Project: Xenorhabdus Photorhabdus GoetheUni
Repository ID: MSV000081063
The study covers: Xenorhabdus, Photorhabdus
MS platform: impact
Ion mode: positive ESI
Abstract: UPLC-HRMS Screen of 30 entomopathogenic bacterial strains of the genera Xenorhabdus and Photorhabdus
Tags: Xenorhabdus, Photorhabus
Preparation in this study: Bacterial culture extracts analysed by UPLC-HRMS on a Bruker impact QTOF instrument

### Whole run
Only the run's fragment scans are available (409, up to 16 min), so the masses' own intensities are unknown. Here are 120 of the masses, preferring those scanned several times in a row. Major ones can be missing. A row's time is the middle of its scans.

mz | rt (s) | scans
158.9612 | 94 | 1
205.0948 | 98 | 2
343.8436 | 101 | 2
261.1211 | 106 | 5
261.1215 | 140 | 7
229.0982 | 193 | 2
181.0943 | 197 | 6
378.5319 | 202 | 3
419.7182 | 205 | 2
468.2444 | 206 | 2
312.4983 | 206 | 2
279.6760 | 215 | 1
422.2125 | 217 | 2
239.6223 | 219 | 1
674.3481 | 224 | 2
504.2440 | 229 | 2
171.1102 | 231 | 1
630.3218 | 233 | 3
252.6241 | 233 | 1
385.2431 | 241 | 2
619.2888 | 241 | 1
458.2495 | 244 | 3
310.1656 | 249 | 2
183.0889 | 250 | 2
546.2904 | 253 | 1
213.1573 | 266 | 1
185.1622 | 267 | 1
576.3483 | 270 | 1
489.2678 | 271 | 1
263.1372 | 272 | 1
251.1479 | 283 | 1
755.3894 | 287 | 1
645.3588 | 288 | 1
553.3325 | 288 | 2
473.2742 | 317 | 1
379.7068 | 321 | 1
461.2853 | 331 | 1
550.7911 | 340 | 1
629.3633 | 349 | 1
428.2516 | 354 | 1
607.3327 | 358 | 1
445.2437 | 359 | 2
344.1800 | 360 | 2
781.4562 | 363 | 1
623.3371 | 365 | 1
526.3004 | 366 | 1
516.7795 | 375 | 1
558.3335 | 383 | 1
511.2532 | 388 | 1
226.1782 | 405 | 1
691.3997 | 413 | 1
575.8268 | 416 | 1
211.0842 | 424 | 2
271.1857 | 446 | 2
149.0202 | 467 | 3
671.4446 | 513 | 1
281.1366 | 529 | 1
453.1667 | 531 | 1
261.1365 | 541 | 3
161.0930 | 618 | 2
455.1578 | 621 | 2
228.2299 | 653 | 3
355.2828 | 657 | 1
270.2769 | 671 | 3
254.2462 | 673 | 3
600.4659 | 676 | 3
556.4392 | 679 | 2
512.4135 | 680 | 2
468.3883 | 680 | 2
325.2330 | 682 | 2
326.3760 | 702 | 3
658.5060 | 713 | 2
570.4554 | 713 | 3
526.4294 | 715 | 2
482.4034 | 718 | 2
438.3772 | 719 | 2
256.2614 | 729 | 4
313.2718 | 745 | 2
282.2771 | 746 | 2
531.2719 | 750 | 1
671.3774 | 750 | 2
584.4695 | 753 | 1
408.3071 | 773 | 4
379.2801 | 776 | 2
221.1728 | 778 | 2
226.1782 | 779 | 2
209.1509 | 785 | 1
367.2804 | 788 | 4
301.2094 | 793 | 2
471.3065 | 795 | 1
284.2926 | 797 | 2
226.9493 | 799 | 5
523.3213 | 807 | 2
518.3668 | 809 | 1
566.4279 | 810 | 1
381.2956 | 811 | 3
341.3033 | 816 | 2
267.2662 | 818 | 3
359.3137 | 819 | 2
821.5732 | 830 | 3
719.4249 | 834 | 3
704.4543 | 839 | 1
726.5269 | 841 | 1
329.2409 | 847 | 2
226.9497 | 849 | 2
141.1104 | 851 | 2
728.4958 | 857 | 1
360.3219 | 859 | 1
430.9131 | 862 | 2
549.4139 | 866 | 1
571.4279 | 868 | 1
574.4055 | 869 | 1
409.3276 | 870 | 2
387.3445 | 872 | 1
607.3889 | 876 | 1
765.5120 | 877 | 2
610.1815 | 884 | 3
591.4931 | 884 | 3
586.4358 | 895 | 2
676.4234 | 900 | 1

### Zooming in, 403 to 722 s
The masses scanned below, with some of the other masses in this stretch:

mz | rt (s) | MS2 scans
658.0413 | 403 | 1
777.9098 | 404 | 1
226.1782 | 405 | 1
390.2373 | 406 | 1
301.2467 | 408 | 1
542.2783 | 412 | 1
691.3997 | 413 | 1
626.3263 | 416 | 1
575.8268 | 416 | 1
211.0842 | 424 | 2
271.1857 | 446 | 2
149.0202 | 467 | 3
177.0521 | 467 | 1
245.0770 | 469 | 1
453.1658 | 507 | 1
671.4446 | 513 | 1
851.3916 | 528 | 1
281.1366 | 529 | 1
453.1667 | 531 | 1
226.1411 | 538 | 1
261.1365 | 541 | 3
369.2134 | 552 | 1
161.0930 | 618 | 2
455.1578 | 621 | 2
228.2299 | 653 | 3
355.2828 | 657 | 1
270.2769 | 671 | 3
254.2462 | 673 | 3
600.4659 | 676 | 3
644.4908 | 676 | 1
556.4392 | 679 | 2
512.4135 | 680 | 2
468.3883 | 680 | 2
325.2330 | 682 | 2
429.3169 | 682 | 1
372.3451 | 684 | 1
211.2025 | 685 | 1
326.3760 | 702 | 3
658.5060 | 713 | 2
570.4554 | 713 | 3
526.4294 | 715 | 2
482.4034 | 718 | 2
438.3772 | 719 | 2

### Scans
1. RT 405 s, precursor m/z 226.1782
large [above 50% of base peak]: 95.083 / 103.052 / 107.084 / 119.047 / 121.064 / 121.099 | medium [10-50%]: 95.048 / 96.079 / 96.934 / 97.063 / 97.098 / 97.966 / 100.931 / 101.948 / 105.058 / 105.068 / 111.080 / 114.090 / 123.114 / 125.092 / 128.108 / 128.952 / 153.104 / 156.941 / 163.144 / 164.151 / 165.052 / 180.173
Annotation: Best ion formula, uncertain: C13H24NO2+. Estimated probability 0.68.
Peak assignments:
  95.048 = C6H7O+
  95.083 = C7H11+
  96.079 = C6H10N+
  97.063 = C6H9O+
  103.052 = C8H7+
  105.068 = C8H9+
  107.084 = C8H11+
  111.080 = C7H11O+
  114.090 = C6H12NO+
  119.047 = C8H7O+
  121.064 = C8H9O+
  121.099 = C9H13+
  123.114 = C9H15+
  180.173 = C12H22N+ loss of CH2O2

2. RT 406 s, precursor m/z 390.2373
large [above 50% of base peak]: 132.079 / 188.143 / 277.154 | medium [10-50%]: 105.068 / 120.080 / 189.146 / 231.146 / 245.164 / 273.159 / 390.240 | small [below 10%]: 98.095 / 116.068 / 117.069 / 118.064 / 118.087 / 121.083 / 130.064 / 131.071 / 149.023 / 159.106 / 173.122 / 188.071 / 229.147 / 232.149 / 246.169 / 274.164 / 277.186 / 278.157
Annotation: Best ion formula, uncertain: C21H32N3O4+. Estimated probability 0.78.
Peak assignments:
  98.095 = C6H12N+
  105.068 = C8H9+
  120.080 = C8H10N+
  130.064 = C9H8N+
  131.071 = C6H11O3+
  132.079 = C9H10N+
  149.023 = C8H5O3+
  188.143 = C13H18N+
  231.146 = C14H19N2O+
  245.164 = C15H21N2O+
  273.159 = C16H21N2O2+

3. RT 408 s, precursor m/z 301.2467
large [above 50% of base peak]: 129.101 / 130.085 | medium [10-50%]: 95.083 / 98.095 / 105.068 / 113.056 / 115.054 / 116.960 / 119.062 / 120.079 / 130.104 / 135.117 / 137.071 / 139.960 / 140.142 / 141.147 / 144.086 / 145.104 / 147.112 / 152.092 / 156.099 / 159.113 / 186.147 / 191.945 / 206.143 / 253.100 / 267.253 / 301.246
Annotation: [M+H]+ of C16H32N2O3; best candidate, uncertain: Lys-C10:0, CCCCCCCCCC(=O)NC(CCCCN)C(=O)O. Estimated probability 0.69. Likely class: Carboxylic acids and derivatives. A better scan would help confirm this.
Ranked candidates for C16H32N2O3 [M+H]+:
  Lys-C10:0, CCCCCCCCCC(=O)NC(CCCCN)C(=O)O: 69%
  something else: 31%
Peak assignments:
  98.095 = C6H12N+
  105.068 = C8H9+
  115.054 = C9H7+
  120.079 = C8H10N+
  129.101 = C6H13N2O+
  130.085 = C6H12NO2+
  135.117 = C10H15+
  137.071 = C7H9N2O+
  140.142 = C9H18N+
  147.112 = C6H15N2O2+
  156.099 = C8H14NO2+
  159.113 = C7H15N2O2+
  186.147 = C10H20NO2+
  301.246 = precursor

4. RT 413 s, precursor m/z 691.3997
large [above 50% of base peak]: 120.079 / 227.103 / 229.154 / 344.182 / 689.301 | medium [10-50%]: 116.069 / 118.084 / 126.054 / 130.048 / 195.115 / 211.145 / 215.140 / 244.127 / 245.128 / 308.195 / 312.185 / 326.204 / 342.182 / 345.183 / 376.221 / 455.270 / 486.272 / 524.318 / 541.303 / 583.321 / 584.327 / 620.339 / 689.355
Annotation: Low-mass fragments fit 118.084 C5H12NO2+, 116.069 C5H10NO2+. Formula: undetermined. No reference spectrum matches.

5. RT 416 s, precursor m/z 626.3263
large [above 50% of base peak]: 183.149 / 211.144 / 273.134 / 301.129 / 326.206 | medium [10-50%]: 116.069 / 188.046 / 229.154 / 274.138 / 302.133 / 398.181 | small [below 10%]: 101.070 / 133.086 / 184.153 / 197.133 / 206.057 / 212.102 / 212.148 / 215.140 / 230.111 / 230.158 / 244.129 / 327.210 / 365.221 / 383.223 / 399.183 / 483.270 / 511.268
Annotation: Likely formula C31H43N7O7 ([M+H]+, ion C31H44N7O7+). Estimated probability 0.83.
Peak assignments:
  116.069 = C5H10NO2+
  183.149 = C10H19N2O+
  206.057 = C14H8NO+
  398.181 = C20H24N5O4+

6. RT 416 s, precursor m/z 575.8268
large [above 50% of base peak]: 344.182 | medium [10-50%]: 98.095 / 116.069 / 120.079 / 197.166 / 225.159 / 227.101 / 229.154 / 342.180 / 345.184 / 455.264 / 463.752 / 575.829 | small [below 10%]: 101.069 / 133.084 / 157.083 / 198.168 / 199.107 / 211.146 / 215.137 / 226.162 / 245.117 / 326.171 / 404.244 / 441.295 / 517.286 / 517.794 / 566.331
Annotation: Low-mass fragments fit 116.069 C5H10NO2+, 101.069 C4H9N2O+, 98.095 C6H12N+. Formula: undetermined. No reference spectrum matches.

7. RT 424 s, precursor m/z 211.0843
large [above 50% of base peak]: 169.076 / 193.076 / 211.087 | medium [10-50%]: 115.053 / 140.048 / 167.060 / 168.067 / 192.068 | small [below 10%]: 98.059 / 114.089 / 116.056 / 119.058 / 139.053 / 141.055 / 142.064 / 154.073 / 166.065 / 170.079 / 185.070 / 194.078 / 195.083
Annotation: Best structure, with high confidence: 1-acetyl beta carboline, CC(=O)c1nccc2c1[nH]c1ccccc12 (C13H10N2O, [M+H]+). Estimated probability 0.94. Likely class: Harmala alkaloids.
Ranked candidates for C13H10N2O [M+H]+:
  1-acetyl beta carboline, CC(=O)c1nccc2c1[nH]c1ccccc12: 94%
  something else: 6%
Peak assignments:
  115.053 = C9H7+ loss of C4H4N2O
  140.048 = C10H6N+ loss of C3H5NO
  142.064 = C10H8N+ loss of C3H3NO
  167.060 = C11H7N2+ loss of C2H4O
  169.076 = C11H9N2+ loss of C2H2O
  193.076 = C13H9N2+ loss of H2O
  211.087 = precursor

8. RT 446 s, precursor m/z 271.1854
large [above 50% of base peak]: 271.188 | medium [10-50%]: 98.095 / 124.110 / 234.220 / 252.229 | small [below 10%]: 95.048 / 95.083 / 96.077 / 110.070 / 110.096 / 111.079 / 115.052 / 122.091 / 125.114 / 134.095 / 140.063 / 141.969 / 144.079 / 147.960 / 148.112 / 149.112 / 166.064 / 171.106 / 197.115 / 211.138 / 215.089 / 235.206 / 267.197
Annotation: Neutral losses: HCl to 235.206. Low-mass fragments fit 98.095 C6H12N+. Formula: undetermined. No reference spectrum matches.

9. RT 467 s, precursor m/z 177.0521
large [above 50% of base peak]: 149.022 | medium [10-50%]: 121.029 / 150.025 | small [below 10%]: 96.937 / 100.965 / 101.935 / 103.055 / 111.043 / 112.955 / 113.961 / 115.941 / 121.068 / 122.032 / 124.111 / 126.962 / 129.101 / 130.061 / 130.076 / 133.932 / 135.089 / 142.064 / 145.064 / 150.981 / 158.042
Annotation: Likely formula C10H8O3 ([M+H]+, ion C10H9O3+). A better scan would help confirm this. Estimated probability 0.80.
Peak assignments:
  111.043 = C6H7O2+ loss of C4H2O
  121.029 = C7H5O2+ loss of C3H4O
  149.022 = C8H5O3+ loss of C2H4

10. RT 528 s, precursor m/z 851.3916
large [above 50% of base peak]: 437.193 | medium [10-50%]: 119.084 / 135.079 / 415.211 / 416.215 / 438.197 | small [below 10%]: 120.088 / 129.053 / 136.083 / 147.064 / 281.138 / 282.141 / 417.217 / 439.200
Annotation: Best ion formula, uncertain: C48H60NaO12+. Estimated probability 0.79.
Peak assignments:
  119.084 = C9H11+
  135.079 = C9H11O+
  281.138 = C15H21O5+

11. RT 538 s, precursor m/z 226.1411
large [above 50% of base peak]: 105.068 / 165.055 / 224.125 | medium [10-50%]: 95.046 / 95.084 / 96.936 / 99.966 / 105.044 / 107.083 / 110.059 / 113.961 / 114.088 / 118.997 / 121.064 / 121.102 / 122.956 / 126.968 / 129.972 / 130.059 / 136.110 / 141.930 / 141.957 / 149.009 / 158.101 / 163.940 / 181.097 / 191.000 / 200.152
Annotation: Best ion formula, uncertain: C12H20NO3+. A better scan would help confirm this. Some main peaks are unassigned, so the spectrum may be mixed.

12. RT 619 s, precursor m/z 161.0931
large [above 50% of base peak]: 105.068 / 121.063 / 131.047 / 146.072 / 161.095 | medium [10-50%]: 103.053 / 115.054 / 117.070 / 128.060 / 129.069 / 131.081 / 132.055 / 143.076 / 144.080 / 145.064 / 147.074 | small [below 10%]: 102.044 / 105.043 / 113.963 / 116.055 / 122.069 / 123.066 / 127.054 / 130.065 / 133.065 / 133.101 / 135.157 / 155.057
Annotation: Ion formula C11H13O+; adduct and structure open. Estimated probability 1.00.
Peak assignments:
  103.053 = C8H7+ loss of C3H6O
  105.068 = C8H9+ loss of C3H4O
  115.054 = C9H7+ loss of C2H6O
  117.070 = C9H9+ loss of C2H4O
  121.063 = C8H9O+ loss of C3H4
  127.054 = C10H7+
  129.069 = C10H9+ loss of CH4O
  131.047 = C9H7O+ loss of C2H6
  133.101 = C10H13+ loss of CO
  145.064 = C10H9O+ loss of CH4
  161.095 = precursor

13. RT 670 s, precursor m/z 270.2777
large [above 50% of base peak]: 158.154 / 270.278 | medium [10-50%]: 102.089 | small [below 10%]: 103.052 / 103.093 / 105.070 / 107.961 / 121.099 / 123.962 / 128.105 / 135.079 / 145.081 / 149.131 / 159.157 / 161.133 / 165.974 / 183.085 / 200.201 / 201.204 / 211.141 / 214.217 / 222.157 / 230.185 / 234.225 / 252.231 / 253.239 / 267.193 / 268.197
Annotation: Likely formula C17H35NO ([M+H]+, ion C17H36NO+). Estimated probability 0.93.
Ranked candidates for C17H35NO [M+H]+:
  N-octylnonanamide, CCCCCCCCNC(=O)CCCCCCCC: 14%
  N-(2-ethylhexyl)-3,5,5-trimethylhexanamide, CCCCC(CC)CNC(=O)CC(C)CC(C)(C)C: 9%
  7-methyl-N-octyloctanamide, CCCCCCCCNC(=O)CCCCCC(C)C: 6%
  something else: 71%
Peak assignments:
  102.089 = C5H12NO+
  158.154 = C9H20NO+
  270.278 = precursor

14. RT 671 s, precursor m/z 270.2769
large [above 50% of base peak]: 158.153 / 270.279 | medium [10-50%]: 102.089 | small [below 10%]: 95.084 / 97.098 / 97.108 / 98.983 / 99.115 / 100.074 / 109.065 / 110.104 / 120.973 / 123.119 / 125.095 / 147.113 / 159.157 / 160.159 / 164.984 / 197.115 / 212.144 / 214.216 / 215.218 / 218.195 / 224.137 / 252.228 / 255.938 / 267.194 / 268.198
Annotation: Likely formula C17H35NO ([M+H]+, ion C17H36NO+). Estimated probability 0.95.
Ranked candidates for C17H35NO [M+H]+:
  N-octylnonanamide, CCCCCCCCNC(=O)CCCCCCCC: 14%
  N-(2-ethylhexyl)-3,5,5-trimethylhexanamide, CCCCC(CC)CNC(=O)CC(C)CC(C)(C)C: 9%
  7-methyl-N-octyloctanamide, CCCCCCCCNC(=O)CCCCCC(C)C: 6%
  something else: 71%
Peak assignments:
  102.089 = C5H12NO+
  158.153 = C9H20NO+
  214.216 = C13H28NO+ loss of C4H8
  270.279 = precursor

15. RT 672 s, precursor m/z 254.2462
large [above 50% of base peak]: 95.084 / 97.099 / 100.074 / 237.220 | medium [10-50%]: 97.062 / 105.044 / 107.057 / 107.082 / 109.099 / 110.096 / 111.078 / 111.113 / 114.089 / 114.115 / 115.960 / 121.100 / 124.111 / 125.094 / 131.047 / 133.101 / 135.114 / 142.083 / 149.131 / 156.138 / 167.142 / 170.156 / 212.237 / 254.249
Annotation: Ion formula C16H32NO+; adduct and structure open. Estimated probability 0.98.
Peak assignments:
  95.084 = C7H11+
  97.099 = C7H13+
  100.074 = C5H10NO+
  109.099 = C8H13+
  110.096 = C7H12N+
  111.078 = C7H11O+
  114.089 = C6H12NO+
  121.100 = C9H13+
  124.111 = C8H14N+
  125.094 = C8H13O+
  133.101 = C10H13+
  156.138 = C9H18NO+ loss of C7H14
  167.142 = C11H19O+ loss of C5H13N
  212.237 = C14H30N+ loss of C2H2O
  237.220 = C16H29O+ loss of NH3

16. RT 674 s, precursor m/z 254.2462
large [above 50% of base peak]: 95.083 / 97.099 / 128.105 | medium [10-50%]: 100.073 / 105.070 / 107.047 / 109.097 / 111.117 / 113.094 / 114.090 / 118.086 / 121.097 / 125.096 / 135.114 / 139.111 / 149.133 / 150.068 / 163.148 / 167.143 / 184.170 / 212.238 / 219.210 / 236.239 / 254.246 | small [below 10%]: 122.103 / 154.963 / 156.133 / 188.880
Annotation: Ion formula C16H32NO+; adduct and structure open. Estimated probability 0.99.
Peak assignments:
  95.083 = C7H11+
  97.099 = C7H13+
  105.070 = C8H9+
  111.117 = C8H15+
  113.094 = C7H13O+
  114.090 = C6H12NO+
  125.096 = C8H13O+
  128.105 = C7H14NO+
  135.114 = C10H15+
  139.111 = C9H15O+
  167.143 = C11H19O+ loss of C5H13N
  219.210 = C16H27+ loss of H2O + NH3
  254.246 = precursor

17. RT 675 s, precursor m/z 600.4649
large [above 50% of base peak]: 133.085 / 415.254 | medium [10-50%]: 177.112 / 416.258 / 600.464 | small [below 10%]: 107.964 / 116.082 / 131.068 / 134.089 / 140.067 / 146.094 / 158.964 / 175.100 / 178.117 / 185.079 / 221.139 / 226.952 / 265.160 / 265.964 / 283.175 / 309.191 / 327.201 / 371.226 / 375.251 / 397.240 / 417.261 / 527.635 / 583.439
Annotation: Tentatively Polidocanol, CCCCCCCCCCCCOCCOCCOCCOCCOCCOCCOCCOCCOCCO or a related isomer (C30H62O10, [M+NH4]+). Estimated probability 0.69.
Peak assignments:
  133.085 = C6H13O3+
  177.112 = C8H17O4+
  371.226 = C16H35O9+
  415.254 = C18H39O10+
  600.464 = precursor

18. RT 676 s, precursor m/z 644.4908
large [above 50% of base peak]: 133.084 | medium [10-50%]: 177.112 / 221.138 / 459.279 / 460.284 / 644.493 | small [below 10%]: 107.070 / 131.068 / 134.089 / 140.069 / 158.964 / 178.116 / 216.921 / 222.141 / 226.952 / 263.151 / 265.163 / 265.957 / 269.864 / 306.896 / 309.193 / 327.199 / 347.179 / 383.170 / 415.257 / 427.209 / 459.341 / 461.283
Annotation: Tentatively CCCCCCCCCCCCOCCOCCOCCOCCOCCOCCOCCOCCOCCOCCO or a related isomer (C32H66O11, [M+NH4]+). Estimated probability 0.68. Likely class: Organooxygen compounds.
Peak assignments:
  131.068 = C6H11O3+
  133.084 = C6H13O3+
  177.112 = C8H17O4+
  221.138 = C10H21O5+
  459.279 = C20H43O11+
  644.493 = precursor

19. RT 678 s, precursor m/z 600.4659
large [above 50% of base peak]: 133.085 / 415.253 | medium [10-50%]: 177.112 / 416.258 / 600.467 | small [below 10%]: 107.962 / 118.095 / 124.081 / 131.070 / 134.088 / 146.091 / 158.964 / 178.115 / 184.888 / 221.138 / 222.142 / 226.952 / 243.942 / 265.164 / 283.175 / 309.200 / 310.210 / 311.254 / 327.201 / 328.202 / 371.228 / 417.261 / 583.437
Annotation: Ion formula C30H66NO10+; adduct and structure open. Estimated probability 1.00. Likely class: Organooxygen compounds.
Peak assignments:
  133.085 = C6H13O3+
  221.138 = C10H21O5+
  265.164 = C12H25O6+
  309.200 = C18H29O4+
  415.253 = C18H39O10+
  600.467 = precursor

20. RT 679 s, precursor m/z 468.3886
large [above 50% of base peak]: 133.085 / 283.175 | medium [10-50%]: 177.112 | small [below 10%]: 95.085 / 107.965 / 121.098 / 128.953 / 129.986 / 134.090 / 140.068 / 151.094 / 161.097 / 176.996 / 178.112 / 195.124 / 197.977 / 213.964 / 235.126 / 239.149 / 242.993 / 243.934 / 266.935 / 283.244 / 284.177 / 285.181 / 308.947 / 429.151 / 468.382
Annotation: Likely formula C24H50O7 ([M+NH4]+, ion C24H54NO7+). Estimated probability 0.95. Likely class: Organooxygen compounds.
Peak assignments:
  239.149 = C10H23O6+
  283.175 = C12H27O7+
  468.382 = precursor

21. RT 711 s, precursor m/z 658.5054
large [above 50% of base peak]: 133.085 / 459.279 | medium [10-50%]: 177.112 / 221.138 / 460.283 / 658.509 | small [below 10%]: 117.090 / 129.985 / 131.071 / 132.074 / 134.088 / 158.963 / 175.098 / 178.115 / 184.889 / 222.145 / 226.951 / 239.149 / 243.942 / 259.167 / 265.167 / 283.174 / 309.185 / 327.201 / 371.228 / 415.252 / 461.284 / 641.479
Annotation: Likely formula C33H68O11 ([M+NH4]+, ion C33H72NO11+). Estimated probability 0.88.
Ranked candidates for C33H68O11 [M+NH4]+:
  CCCCCCCCCCCC(C)OCCOCCOCCOCCOCCOCCOCCOCCOCCOCCO: 13%
  C13-Alcohol-10-ethoxylate, CCCCCCCCCCCCCOCCOCCOCCOCCOCCOCCOCCOCCOCCOCCO: 11%
  something else: 76%
Peak assignments:
  133.085 = C6H13O3+
  177.112 = C8H17O4+
  221.138 = C10H21O5+
  459.279 = C20H43O11+
  658.509 = precursor

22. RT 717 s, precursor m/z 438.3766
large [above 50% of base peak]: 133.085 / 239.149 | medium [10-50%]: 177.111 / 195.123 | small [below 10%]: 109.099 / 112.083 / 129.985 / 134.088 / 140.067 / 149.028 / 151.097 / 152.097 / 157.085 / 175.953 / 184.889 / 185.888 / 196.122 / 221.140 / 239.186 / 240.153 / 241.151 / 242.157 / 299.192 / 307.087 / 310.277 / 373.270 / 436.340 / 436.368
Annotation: Likely formula C23H48O6 ([M+NH4]+, ion C23H52NO6+).

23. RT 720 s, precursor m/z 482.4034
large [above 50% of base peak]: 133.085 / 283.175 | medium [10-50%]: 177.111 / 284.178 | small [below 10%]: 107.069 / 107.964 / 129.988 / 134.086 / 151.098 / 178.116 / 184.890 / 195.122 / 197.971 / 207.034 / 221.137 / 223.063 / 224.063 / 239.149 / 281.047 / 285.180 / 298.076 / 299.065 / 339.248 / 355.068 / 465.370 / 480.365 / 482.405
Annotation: Likely formula C25H52O7 ([M+NH4]+, ion C25H56NO7+). Estimated probability 0.89. Likely class: Organooxygen compounds.
Ranked candidates for C25H52O7 [M+NH4]+:
  CCCCCCCCCCCCCOCCOCCOCCOCCOCCOCCO: 24%
  CCCCCCCCCCCC(C)OCCOCCOCCOCCOCCOCCO (in silico): 8%
  something else: 68%
Peak assignments:
  195.122 = C8H19O5+
  283.175 = C12H27O7+
  482.405 = precursor

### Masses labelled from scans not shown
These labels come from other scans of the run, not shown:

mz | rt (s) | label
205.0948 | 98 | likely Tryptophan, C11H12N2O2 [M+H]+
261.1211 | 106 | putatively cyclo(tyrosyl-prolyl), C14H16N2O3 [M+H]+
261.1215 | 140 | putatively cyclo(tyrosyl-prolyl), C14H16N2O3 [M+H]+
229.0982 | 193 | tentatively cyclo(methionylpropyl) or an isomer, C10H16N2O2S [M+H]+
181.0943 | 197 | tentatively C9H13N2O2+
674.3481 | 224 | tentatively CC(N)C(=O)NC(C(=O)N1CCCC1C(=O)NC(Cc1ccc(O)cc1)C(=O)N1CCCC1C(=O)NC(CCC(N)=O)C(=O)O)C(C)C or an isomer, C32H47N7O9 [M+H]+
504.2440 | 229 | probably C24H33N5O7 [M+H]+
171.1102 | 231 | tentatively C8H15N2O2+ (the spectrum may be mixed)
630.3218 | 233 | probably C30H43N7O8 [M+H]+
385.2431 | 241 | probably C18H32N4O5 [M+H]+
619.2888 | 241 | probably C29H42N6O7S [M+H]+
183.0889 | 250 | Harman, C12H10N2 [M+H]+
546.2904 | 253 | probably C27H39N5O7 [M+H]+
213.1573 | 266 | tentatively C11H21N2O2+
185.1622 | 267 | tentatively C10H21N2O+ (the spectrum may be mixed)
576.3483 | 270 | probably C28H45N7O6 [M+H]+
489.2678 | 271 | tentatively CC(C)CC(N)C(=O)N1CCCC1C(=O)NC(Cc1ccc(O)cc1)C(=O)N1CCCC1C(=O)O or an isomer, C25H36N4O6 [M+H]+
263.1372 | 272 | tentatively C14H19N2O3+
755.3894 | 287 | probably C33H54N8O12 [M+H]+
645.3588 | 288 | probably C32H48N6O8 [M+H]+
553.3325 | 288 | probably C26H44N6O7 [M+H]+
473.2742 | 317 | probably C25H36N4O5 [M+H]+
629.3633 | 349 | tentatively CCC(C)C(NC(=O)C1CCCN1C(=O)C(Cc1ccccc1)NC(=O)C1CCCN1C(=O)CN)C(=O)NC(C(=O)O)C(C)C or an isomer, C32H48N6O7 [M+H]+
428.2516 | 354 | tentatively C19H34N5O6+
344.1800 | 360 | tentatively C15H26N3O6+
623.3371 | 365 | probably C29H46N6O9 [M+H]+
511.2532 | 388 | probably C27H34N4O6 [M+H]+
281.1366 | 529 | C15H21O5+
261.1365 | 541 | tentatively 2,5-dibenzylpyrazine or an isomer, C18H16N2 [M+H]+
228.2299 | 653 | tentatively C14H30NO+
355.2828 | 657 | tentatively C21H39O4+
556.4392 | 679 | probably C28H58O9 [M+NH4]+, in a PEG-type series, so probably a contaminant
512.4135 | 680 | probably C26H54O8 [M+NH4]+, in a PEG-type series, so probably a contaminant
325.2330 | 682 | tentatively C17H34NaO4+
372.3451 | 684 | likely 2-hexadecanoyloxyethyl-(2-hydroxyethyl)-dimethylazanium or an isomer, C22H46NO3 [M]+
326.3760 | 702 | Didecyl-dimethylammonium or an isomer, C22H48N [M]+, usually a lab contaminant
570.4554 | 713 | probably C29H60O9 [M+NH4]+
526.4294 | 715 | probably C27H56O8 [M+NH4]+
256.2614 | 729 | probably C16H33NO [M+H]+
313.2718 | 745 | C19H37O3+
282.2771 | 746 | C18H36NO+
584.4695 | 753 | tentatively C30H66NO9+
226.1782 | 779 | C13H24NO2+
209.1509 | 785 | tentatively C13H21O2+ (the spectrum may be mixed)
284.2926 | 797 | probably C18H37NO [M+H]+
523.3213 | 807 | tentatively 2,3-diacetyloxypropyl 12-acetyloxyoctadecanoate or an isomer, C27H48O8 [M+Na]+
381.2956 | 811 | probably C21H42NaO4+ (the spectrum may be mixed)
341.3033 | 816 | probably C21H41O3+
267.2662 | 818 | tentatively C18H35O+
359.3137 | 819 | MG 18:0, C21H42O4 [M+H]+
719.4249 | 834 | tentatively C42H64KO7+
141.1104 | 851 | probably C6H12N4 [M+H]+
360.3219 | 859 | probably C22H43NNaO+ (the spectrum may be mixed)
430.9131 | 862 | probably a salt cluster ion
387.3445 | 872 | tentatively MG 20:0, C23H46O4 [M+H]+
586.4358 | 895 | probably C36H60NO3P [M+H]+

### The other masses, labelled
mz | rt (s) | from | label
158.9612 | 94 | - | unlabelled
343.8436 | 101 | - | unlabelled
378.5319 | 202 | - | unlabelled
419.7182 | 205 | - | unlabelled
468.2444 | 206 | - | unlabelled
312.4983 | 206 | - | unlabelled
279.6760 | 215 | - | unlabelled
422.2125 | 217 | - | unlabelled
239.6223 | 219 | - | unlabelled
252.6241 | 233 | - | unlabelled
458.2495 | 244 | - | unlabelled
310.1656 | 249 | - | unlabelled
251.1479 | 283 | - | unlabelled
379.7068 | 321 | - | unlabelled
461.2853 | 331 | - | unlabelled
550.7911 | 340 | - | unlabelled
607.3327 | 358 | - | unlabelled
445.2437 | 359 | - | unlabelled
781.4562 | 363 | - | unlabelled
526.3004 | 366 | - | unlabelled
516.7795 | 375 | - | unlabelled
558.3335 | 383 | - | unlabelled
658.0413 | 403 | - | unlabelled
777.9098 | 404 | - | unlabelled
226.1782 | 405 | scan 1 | tentatively C13H24NO2+
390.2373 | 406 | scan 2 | tentatively C21H32N3O4+
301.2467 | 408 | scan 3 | tentatively Lys-C10:0, C16H32N2O3 [M+H]+
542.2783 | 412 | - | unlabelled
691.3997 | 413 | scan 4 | unlabelled
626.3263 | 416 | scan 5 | probably C31H43N7O7 [M+H]+
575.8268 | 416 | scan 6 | unlabelled
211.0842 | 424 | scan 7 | 1-acetyl beta carboline, C13H10N2O [M+H]+
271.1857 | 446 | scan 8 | unlabelled
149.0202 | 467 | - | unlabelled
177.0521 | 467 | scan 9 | probably C10H8O3 [M+H]+
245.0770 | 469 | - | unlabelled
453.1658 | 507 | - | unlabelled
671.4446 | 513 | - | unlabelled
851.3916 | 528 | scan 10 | tentatively C48H60NaO12+
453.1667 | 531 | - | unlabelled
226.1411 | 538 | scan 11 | tentatively C12H20NO3+ (the spectrum may be mixed)
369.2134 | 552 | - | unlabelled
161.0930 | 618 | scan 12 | C11H13O+
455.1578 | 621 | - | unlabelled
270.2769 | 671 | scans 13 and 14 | probably C17H35NO [M+H]+
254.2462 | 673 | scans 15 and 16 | C16H32NO+
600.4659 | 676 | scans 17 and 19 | tentatively Polidocanol or an isomer, C30H62O10 [M+NH4]+, usually a lab contaminant
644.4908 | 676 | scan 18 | tentatively CCCCCCCCCCCCOCCOCCOCCOCCOCCOCCOCCOCCOCCOCCO or an isomer, C32H66O11 [M+NH4]+, usually a lab contaminant
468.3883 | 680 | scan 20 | probably C24H50O7 [M+NH4]+, in a PEG-type series, so probably a contaminant
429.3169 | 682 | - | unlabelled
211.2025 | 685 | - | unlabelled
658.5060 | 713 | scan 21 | probably C33H68O11 [M+NH4]+
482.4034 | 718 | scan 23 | probably C25H52O7 [M+NH4]+
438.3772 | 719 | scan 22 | probably C23H48O6 [M+NH4]+
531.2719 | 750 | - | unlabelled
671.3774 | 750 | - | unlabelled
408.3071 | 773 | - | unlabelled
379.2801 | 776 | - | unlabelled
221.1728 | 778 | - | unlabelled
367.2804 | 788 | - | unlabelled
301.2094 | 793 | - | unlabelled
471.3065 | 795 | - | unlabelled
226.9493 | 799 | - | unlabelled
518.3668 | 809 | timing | probably [M+NH4]+ of the molecule that gives 523.3213 (C27H48O8)
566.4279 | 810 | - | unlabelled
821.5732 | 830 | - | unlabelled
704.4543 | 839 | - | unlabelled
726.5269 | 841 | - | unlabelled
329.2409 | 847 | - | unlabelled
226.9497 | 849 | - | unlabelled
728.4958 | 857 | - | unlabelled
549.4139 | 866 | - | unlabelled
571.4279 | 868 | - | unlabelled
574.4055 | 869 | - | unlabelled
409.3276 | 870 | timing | probably [M+Na]+ of the molecule that gives 387.3445 (tentatively MG 20:0)
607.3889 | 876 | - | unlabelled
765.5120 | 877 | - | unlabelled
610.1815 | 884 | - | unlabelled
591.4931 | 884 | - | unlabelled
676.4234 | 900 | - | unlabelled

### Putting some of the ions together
- At 807 s, 2 masses probably come from one molecule, tentatively 2,3-diacetyloxypropyl 12-acetyloxyoctadecanoate or an isomer (C27H48O8): 523.3213 [M+Na]+ and 518.3668 [M+NH4]+.
- At 872 s, 2 masses probably come from one molecule, tentatively MG 20:0 (C23H46O4): 387.3445 [M+H]+ and 409.3276 [M+Na]+.